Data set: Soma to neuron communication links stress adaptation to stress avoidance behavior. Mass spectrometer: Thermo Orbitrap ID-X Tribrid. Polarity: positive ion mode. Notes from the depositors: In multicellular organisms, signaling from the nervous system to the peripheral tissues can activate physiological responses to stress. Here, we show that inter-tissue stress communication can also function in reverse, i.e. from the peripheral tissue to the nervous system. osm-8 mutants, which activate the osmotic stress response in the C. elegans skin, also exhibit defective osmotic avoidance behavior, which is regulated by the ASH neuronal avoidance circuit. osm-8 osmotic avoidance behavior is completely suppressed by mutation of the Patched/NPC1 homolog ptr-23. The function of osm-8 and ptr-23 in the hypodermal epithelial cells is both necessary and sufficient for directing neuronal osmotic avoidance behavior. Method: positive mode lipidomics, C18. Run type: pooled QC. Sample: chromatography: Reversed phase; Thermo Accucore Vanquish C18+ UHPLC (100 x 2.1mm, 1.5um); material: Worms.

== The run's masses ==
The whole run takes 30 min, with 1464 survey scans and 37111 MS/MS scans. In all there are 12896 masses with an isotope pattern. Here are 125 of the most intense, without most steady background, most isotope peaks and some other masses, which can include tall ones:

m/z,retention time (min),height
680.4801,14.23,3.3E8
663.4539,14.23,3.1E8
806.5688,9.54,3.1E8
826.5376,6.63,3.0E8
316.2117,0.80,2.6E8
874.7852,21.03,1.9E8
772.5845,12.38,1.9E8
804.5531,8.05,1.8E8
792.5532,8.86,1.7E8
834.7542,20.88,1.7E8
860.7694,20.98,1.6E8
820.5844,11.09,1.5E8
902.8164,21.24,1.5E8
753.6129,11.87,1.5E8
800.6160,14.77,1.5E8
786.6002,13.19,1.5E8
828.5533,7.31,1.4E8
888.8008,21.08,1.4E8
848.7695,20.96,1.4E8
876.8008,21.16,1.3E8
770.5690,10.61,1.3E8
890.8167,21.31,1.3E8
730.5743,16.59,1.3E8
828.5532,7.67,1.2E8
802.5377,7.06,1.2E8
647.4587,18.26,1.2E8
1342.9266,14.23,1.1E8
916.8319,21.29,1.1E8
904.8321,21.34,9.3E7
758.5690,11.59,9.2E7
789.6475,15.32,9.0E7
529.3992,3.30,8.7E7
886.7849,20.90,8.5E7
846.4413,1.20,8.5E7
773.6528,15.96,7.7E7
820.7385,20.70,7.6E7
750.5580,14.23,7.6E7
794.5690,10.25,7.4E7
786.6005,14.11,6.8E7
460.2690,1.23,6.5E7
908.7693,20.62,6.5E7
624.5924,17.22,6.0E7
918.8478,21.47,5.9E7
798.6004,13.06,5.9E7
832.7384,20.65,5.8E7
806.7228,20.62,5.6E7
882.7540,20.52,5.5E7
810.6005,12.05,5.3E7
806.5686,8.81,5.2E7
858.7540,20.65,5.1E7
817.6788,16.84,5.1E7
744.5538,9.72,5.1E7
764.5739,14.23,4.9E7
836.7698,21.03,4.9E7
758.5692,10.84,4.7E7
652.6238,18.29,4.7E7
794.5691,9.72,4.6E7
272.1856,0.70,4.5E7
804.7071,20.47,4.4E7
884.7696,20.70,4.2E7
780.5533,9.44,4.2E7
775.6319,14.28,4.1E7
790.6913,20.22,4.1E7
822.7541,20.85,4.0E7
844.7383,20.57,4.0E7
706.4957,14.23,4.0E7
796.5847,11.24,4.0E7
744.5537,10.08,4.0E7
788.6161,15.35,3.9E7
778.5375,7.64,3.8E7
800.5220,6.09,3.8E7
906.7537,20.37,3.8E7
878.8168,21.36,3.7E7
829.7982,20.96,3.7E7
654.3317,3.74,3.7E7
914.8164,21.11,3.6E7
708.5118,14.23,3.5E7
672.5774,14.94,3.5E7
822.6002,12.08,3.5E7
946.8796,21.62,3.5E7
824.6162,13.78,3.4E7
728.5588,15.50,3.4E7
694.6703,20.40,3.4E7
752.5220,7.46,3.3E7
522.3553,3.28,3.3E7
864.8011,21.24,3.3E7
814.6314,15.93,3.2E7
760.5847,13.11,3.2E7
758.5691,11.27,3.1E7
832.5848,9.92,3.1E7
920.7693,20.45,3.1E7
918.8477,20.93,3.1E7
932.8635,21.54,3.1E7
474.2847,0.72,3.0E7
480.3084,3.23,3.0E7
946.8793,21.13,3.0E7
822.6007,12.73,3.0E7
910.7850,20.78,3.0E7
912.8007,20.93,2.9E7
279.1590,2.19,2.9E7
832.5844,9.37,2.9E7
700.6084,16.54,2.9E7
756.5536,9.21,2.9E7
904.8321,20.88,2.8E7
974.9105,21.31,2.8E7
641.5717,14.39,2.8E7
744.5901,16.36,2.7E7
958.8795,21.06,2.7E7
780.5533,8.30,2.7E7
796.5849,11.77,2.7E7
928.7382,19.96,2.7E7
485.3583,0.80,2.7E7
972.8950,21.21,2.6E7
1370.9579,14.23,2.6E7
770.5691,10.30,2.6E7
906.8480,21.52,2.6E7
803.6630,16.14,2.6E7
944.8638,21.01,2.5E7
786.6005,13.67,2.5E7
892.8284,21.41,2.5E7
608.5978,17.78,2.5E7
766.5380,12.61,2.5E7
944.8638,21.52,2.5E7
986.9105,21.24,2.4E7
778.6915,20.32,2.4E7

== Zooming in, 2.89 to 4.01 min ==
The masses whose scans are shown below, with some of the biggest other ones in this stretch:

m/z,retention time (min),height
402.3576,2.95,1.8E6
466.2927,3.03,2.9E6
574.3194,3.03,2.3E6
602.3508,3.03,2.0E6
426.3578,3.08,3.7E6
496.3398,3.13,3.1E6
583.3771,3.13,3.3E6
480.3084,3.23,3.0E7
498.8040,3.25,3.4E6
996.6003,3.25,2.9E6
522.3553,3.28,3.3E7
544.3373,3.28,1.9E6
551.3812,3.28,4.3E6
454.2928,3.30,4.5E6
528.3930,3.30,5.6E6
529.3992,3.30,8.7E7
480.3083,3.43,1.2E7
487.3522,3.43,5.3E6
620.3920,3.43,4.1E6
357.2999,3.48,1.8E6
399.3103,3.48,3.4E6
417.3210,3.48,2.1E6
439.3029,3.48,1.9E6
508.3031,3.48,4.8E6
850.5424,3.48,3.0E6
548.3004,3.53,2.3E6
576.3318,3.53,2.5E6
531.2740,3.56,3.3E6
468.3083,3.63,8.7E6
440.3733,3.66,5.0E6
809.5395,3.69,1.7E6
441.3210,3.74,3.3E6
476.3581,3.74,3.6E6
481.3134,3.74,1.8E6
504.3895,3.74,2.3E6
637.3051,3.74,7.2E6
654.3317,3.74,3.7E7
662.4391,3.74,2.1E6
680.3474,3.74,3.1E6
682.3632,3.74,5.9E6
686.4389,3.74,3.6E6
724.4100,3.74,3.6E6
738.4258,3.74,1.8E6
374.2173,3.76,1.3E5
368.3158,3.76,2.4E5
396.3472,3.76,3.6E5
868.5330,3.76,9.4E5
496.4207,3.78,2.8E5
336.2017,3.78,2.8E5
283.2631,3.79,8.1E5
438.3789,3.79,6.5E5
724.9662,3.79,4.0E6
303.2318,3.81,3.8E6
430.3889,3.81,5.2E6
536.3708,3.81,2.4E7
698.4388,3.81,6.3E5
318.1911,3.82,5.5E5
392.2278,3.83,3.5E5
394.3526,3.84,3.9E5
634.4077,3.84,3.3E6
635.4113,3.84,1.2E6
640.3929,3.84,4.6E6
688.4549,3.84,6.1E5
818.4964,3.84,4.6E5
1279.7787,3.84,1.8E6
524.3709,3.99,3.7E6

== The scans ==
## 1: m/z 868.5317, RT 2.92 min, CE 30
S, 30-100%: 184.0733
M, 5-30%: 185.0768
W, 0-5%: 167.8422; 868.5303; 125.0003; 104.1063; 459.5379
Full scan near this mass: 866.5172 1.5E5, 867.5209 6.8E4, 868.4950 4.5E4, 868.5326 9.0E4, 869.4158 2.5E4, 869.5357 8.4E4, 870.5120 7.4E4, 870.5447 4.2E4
Tentative composition C46H79NO12P+.
Peaks:
184.0733 C5H15NO4P+
868.5303 C46H79NO12P+ (precursor)

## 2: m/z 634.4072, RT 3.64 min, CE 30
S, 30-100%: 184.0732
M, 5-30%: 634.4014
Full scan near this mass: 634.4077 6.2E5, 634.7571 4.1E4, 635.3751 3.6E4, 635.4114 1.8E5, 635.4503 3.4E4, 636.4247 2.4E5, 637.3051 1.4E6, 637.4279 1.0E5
Tentatively the lipid PS 26:0 (C32H62NO10P, [M+H-H2O]+).
Peaks:
184.0732 C5H15NO4P+
634.4014 C32H61NO9P+ (precursor)

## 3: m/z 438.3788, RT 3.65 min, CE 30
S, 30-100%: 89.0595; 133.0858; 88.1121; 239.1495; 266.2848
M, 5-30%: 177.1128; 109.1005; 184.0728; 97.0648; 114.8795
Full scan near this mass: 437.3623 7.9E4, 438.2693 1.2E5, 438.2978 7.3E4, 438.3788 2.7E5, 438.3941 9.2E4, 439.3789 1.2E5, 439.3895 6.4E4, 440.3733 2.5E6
Tentative composition C23H52NO6+. The spectrum may be mixed.
Peaks:
97.0648 C6H9O+
109.1005 C8H13+
239.1495 C10H23O6+

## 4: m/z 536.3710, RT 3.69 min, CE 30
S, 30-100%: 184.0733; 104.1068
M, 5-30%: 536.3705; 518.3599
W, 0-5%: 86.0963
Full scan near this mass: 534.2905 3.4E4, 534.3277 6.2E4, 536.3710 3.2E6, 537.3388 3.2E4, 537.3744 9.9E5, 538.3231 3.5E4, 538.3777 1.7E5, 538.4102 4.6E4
LPC 19:1, C27H54NO7P, [M+H]+; lysophosphatidylcholine by its class-specific fragments.
Peaks:
104.1068 C5H14NO+
184.0733 C5H15NO4P+
518.3599 C27H53NO6P+ (loss of H2O)
536.3705 C27H55NO7P+ (precursor)

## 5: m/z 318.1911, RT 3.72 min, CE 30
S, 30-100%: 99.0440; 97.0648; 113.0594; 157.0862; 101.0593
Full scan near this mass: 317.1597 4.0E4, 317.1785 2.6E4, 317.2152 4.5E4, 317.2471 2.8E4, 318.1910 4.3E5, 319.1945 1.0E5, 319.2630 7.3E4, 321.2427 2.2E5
Composition C15H28NO6+; not identified further.
Peaks:
97.0648 C6H9O+
99.0440 C5H7O2+
101.0593 C5H9O2+
113.0594 C6H9O2+
157.0862 C8H13O3+

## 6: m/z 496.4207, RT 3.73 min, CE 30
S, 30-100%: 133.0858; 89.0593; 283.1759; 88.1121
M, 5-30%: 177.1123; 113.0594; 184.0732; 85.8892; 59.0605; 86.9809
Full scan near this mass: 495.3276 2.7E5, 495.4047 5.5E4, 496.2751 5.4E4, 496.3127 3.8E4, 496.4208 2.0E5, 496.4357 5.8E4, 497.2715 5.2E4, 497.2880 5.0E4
Composition C26H58NO7+; not identified further.
Peaks:
113.0594 C6H9O2+

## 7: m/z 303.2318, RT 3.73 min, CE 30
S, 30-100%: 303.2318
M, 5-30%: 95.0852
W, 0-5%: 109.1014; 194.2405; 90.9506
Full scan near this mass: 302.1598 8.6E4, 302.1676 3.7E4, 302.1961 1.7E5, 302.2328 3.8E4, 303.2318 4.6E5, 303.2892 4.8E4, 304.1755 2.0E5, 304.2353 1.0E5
Composition C20H31O2+; not identified further.
Peaks:
95.0852 C7H11+
109.1014 C8H13+
303.2318 C20H31O2+ (precursor)

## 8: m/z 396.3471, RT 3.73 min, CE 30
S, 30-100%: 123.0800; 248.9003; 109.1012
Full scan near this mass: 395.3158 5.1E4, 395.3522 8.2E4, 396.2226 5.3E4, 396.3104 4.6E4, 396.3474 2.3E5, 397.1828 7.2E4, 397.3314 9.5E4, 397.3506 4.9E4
Composition C24H46NO3+; not identified further.
Peaks:
109.1012 C8H13+
123.0800 C8H11O+

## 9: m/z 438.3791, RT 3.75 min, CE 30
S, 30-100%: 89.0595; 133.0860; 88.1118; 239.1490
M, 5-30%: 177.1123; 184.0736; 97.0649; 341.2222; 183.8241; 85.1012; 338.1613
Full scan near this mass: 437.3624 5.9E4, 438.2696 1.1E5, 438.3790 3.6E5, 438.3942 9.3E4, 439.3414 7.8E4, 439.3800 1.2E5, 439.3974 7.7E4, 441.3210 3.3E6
Tentative composition C23H52NO6+.
Peaks:
85.1012 C6H13+
97.0649 C6H9O+
239.1490 C10H23O6+

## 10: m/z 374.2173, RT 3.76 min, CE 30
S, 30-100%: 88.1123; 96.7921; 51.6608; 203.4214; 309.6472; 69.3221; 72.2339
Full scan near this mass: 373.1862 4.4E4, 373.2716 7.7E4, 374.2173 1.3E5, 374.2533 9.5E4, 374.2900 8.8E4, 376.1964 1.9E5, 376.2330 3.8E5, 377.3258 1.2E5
Tentative composition C18H32NO7+. A better scan would help confirm this. Some main peaks are unassigned, so the spectrum may be mixed. The spectrum may be mixed.

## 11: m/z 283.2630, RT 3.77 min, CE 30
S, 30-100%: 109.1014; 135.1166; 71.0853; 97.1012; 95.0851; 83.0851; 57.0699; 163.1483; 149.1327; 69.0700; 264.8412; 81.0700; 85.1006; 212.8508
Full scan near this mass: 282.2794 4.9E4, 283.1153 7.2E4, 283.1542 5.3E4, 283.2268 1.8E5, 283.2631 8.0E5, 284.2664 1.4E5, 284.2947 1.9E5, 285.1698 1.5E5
Ion C18H35O2+, likely [M+H]+ of C18H34O2; structure open. Likely class: Fatty Acyls.
Peaks:
57.0699 C4H9+
69.0700 C5H9+
71.0853 C5H11+
81.0700 C6H9+
83.0851 C6H11+
85.1006 C6H13+
95.0851 C7H11+
97.1012 C7H13+
109.1014 C8H13+
135.1166 C10H15+
149.1327 C11H17+

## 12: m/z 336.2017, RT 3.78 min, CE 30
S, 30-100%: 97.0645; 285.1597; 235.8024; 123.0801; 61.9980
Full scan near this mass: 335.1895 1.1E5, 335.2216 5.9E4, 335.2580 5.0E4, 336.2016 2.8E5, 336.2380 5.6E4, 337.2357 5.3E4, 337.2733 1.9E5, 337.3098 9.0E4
Tentative composition C15H30NO7+. A better scan would help confirm this.

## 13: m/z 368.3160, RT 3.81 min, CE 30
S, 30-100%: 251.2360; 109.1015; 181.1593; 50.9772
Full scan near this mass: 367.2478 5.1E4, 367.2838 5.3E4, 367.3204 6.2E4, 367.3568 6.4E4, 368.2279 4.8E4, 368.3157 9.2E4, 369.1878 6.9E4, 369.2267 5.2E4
Composition C22H42NO3+; not identified further.
Peaks:
109.1015 C8H13+
181.1593 C12H21O+
251.2360 C17H31O+

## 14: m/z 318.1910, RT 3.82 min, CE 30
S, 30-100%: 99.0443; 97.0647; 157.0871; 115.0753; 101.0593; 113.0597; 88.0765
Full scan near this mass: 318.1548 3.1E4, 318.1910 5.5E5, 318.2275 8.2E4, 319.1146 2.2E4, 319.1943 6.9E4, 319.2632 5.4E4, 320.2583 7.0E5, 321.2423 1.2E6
Composition C15H28NO6+; not identified further.
Peaks:
97.0647 C6H9O+
99.0443 C5H7O2+
101.0593 C5H9O2+
113.0597 C6H9O2+
115.0753 C6H11O2+

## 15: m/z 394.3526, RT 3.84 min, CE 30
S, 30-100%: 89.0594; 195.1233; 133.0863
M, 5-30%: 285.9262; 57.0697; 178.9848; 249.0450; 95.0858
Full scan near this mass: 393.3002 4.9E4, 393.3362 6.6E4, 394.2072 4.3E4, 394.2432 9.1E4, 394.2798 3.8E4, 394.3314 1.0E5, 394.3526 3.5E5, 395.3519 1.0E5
Ion C21H48NO5+, likely [M+NH4]+ of C21H44O5; structure open. Likely class: Organooxygen compounds.
Peaks:
57.0697 C4H9+
95.0858 C7H11+
195.1233 C8H19O5+
Structure candidates for C21H44O5 [M+NH4]+, most likely first:
2-[2-[2-(2-tridecoxyethoxy)ethoxy]ethoxy]ethanol, CCCCCCCCCCCCCOCCOCCOCCOCCO (0.13)
2-[2-[2-(2-tridecan-7-yloxyethoxy)ethoxy]ethoxy]ethanol, CCCCCCC(CCCCCC)OCCOCCOCCOCCO (0.06)
CCCCCCCCCCCC(C)OCCOCCOCCOCCO (in silico) (0.04)
other (0.77)

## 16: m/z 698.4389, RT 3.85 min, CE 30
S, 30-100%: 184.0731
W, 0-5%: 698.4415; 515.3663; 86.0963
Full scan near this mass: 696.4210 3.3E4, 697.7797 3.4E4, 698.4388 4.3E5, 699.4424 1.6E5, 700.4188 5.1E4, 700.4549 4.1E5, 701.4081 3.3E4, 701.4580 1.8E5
Composition C35H66NNaO9P+; not identified further. This ion alone may not settle the call.

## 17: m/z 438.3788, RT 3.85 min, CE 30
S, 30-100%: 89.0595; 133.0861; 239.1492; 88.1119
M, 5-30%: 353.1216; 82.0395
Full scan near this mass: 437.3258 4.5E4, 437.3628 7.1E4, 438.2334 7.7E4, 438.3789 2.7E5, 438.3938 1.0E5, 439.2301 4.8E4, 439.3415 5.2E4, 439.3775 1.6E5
Composition C23H52NO6+; not identified further. Likely class: Organooxygen compounds.
Peaks:
239.1492 C10H23O6+

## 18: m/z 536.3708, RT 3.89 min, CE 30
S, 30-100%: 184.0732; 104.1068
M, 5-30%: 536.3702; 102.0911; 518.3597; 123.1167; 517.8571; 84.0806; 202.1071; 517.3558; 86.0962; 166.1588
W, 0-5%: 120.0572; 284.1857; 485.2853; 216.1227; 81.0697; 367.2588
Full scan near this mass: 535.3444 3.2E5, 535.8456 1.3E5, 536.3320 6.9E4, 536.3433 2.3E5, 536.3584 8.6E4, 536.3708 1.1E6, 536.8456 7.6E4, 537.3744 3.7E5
lysophosphatidylcholine; LPC 19:1; C27H54NO7P; [M+H]+.
Peaks:
84.0806 C5H10N+
86.0962 C5H12N+
102.0911 C5H12NO+
104.1068 C5H14NO+
123.1167 C9H15+
166.1588 C11H20N+
184.0732 C5H15NO4P+
202.1071 C9H16NO4+
284.1857 C15H26NO4+
518.3597 C27H53NO6P+ (loss of H2O)
536.3702 C27H55NO7P+ (precursor)

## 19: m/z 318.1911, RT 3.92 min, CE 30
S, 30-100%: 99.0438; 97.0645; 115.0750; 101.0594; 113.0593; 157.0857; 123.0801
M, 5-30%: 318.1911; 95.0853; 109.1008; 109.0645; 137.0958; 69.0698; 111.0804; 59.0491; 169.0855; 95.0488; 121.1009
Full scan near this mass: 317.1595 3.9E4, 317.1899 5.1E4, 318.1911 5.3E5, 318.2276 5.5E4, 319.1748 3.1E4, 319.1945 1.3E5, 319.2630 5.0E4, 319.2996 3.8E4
Composition C15H28NO6+; not identified further.
Peaks:
59.0491 C3H7O+
69.0698 C5H9+
95.0488 C6H7O+
95.0853 C7H11+
97.0645 C6H9O+
99.0438 C5H7O2+
101.0594 C5H9O2+
109.0645 C7H9O+
109.1008 C8H13+
111.0804 C7H11O+
113.0593 C6H9O2+
115.0750 C6H11O2+
121.1009 C9H13+
123.0801 C8H11O+
137.0958 C9H13O+
157.0857 C8H13O3+
169.0855 C9H13O3+
318.1911 C15H28NO6+ (precursor)

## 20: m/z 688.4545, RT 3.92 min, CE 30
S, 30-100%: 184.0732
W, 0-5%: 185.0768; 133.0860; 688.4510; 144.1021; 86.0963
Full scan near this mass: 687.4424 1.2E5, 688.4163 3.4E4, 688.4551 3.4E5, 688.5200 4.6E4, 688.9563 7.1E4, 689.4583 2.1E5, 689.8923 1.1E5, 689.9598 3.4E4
Tentative composition C36H67NO9P+. Likely class: Glycerophospholipids.
Peaks:
184.0732 C5H15NO4P+
688.4510 C36H67NO9P+ (precursor)

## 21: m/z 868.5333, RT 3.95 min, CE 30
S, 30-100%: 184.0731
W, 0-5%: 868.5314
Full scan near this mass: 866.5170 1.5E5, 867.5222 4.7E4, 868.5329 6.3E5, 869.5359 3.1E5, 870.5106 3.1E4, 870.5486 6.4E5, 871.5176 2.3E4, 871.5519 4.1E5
Tentative composition C46H79NO12P+.
Peaks:
184.0731 C5H15NO4P+
868.5314 C46H79NO12P+ (precursor)

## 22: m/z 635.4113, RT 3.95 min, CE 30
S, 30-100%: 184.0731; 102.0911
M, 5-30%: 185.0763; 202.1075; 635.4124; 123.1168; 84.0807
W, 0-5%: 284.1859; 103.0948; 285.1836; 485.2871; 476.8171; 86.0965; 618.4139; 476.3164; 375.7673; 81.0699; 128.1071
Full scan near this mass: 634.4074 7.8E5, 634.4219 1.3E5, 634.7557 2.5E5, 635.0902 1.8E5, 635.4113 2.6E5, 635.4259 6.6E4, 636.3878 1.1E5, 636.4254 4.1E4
Low-mass fragments fit 123.1168 C9H15+, 102.0911 C5H12NO+, 84.0807 C5H10N+. Formula: undetermined. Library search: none. The spectrum may be mixed.

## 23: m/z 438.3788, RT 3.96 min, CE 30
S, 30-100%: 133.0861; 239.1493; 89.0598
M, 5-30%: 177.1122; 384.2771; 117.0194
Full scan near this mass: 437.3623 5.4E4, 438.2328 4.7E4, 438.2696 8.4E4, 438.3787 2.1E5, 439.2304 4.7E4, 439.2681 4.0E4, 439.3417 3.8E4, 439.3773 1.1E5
Ion C23H52NO6+, likely [M+NH4]+ of C23H48O6; structure open. Likely class: Organooxygen compounds.
Peaks:
239.1493 C10H23O6+
Structure candidates for C23H48O6 [M+NH4]+, most likely first:
2-[2-[2-[2-(2-tridecoxyethoxy)ethoxy]ethoxy]ethoxy]ethanol, CCCCCCCCCCCCCOCCOCCOCCOCCOCCO (0.13)
CCCCCCCCCCCC(C)OCCOCCOCCOCCOCCO (in silico) (0.08)
CCCCCCCC(CCCCC)OCCOCCOCCOCCOCCO (0.03)
other (0.76)

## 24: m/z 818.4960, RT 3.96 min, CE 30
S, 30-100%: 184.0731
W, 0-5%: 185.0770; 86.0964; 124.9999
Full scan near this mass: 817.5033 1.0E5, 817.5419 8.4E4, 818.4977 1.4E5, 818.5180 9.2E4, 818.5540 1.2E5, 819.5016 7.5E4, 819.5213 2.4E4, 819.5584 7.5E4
Tentative composition C43H74NNaO10P+. This ion alone may not settle the call. The spectrum may be mixed.

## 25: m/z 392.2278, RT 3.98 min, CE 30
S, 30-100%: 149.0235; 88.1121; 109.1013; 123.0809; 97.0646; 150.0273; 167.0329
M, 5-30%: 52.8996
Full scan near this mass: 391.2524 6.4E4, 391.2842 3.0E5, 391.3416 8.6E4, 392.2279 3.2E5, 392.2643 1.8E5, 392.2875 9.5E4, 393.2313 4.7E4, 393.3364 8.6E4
Tentative composition C18H34NO8+. A better scan would help confirm this.
Peaks:
88.1121 C5H14N+
97.0646 C6H9O+
109.1013 C8H13+
123.0809 C8H11O+
149.0235 C8H5O3+
167.0329 C8H7O4+

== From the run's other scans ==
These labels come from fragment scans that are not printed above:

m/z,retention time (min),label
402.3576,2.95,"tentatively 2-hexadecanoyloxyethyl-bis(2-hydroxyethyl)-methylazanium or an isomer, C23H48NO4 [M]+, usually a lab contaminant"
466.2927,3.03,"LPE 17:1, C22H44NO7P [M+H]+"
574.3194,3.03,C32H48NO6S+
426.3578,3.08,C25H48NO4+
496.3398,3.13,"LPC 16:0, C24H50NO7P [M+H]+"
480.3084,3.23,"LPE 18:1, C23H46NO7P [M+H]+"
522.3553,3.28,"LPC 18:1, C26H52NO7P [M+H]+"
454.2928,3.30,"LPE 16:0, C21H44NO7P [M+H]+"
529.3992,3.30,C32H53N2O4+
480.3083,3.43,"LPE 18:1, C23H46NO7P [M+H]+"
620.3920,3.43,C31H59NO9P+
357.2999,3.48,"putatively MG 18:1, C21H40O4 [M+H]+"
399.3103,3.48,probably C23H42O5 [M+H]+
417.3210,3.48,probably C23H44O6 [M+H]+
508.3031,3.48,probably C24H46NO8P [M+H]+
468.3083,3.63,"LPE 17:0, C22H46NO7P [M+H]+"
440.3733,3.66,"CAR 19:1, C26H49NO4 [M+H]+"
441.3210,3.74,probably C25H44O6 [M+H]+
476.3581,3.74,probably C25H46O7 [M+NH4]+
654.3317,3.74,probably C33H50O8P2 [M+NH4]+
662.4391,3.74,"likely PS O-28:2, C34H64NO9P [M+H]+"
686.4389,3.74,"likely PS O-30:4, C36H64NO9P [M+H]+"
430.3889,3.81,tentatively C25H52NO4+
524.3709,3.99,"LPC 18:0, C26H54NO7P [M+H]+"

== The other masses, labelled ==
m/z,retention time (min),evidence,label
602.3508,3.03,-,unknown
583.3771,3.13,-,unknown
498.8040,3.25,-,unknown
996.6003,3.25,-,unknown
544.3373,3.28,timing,probably [M+Na]+ of the molecule that gives 522.3553 (LPC 18:1)
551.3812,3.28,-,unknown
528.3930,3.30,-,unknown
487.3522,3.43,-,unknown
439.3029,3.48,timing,probably [M+Na]+ of the molecule that gives 417.3210 (C23H44O6)
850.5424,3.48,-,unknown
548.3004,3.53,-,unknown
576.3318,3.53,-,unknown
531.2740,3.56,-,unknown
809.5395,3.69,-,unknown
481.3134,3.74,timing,probably [M+Na]+ of the molecule that gives 476.3581 (C25H46O7)
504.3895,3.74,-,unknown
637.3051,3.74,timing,probably [M+H]+ of the molecule that gives 654.3317 (C33H50O8P2)
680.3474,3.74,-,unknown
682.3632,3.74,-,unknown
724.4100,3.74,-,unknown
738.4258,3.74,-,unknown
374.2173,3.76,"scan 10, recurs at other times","tentatively C18H32NO7+ (the spectrum may be mixed) (perhaps background, or a peak's tail)"
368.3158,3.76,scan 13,C22H42NO3+
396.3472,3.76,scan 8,C24H46NO3+
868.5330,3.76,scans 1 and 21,tentatively C46H79NO12P+
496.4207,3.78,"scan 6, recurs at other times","C26H58NO7+ (perhaps background, or a peak's tail)"
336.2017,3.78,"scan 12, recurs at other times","tentatively C15H30NO7+ (perhaps background, or a peak's tail)"
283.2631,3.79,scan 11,probably C18H34O2 [M+H]+
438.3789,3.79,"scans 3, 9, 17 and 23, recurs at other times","probably C23H48O6 [M+NH4]+ (perhaps background, or a peak's tail)"
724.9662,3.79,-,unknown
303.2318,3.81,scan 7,C20H31O2+
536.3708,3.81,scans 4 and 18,"LPC 19:1, C27H54NO7P [M+H]+"
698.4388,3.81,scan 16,probably C35H66NNaO9P+
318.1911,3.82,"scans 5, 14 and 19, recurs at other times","C15H28NO6+ (perhaps background, or a peak's tail)"
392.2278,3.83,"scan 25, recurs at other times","tentatively C18H34NO8+ (perhaps background, or a peak's tail)"
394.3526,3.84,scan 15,probably C21H44O5 [M+NH4]+
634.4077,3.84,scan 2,"tentatively PS 26:0, C32H62NO10P [M+H-H2O]+"
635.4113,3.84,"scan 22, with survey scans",probably an isotope peak of 634.4077
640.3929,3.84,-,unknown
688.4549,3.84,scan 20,tentatively C36H67NO9P+
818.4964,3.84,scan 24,tentatively C43H74NNaO10P+ (the spectrum may be mixed)
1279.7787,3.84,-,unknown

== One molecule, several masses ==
- At 3.28 min, 2 masses probably come from one molecule, LPC 18:1 (C26H52NO7P): 522.3553 [M+H]+ and 544.3373 [M+Na]+.
- At 3.48 min, 2 masses probably come from one molecule, C23H44O6: 417.3210 [M+H]+ and 439.3029 [M+Na]+.
- At 3.74 min, 2 masses probably come from one molecule, C33H50O8P2: 654.3317 [M+NH4]+ and 637.3051 [M+H]+.
- At 3.74 min, 2 masses probably come from one molecule, C25H46O7: 476.3581 [M+NH4]+ and 481.3134 [M+Na]+.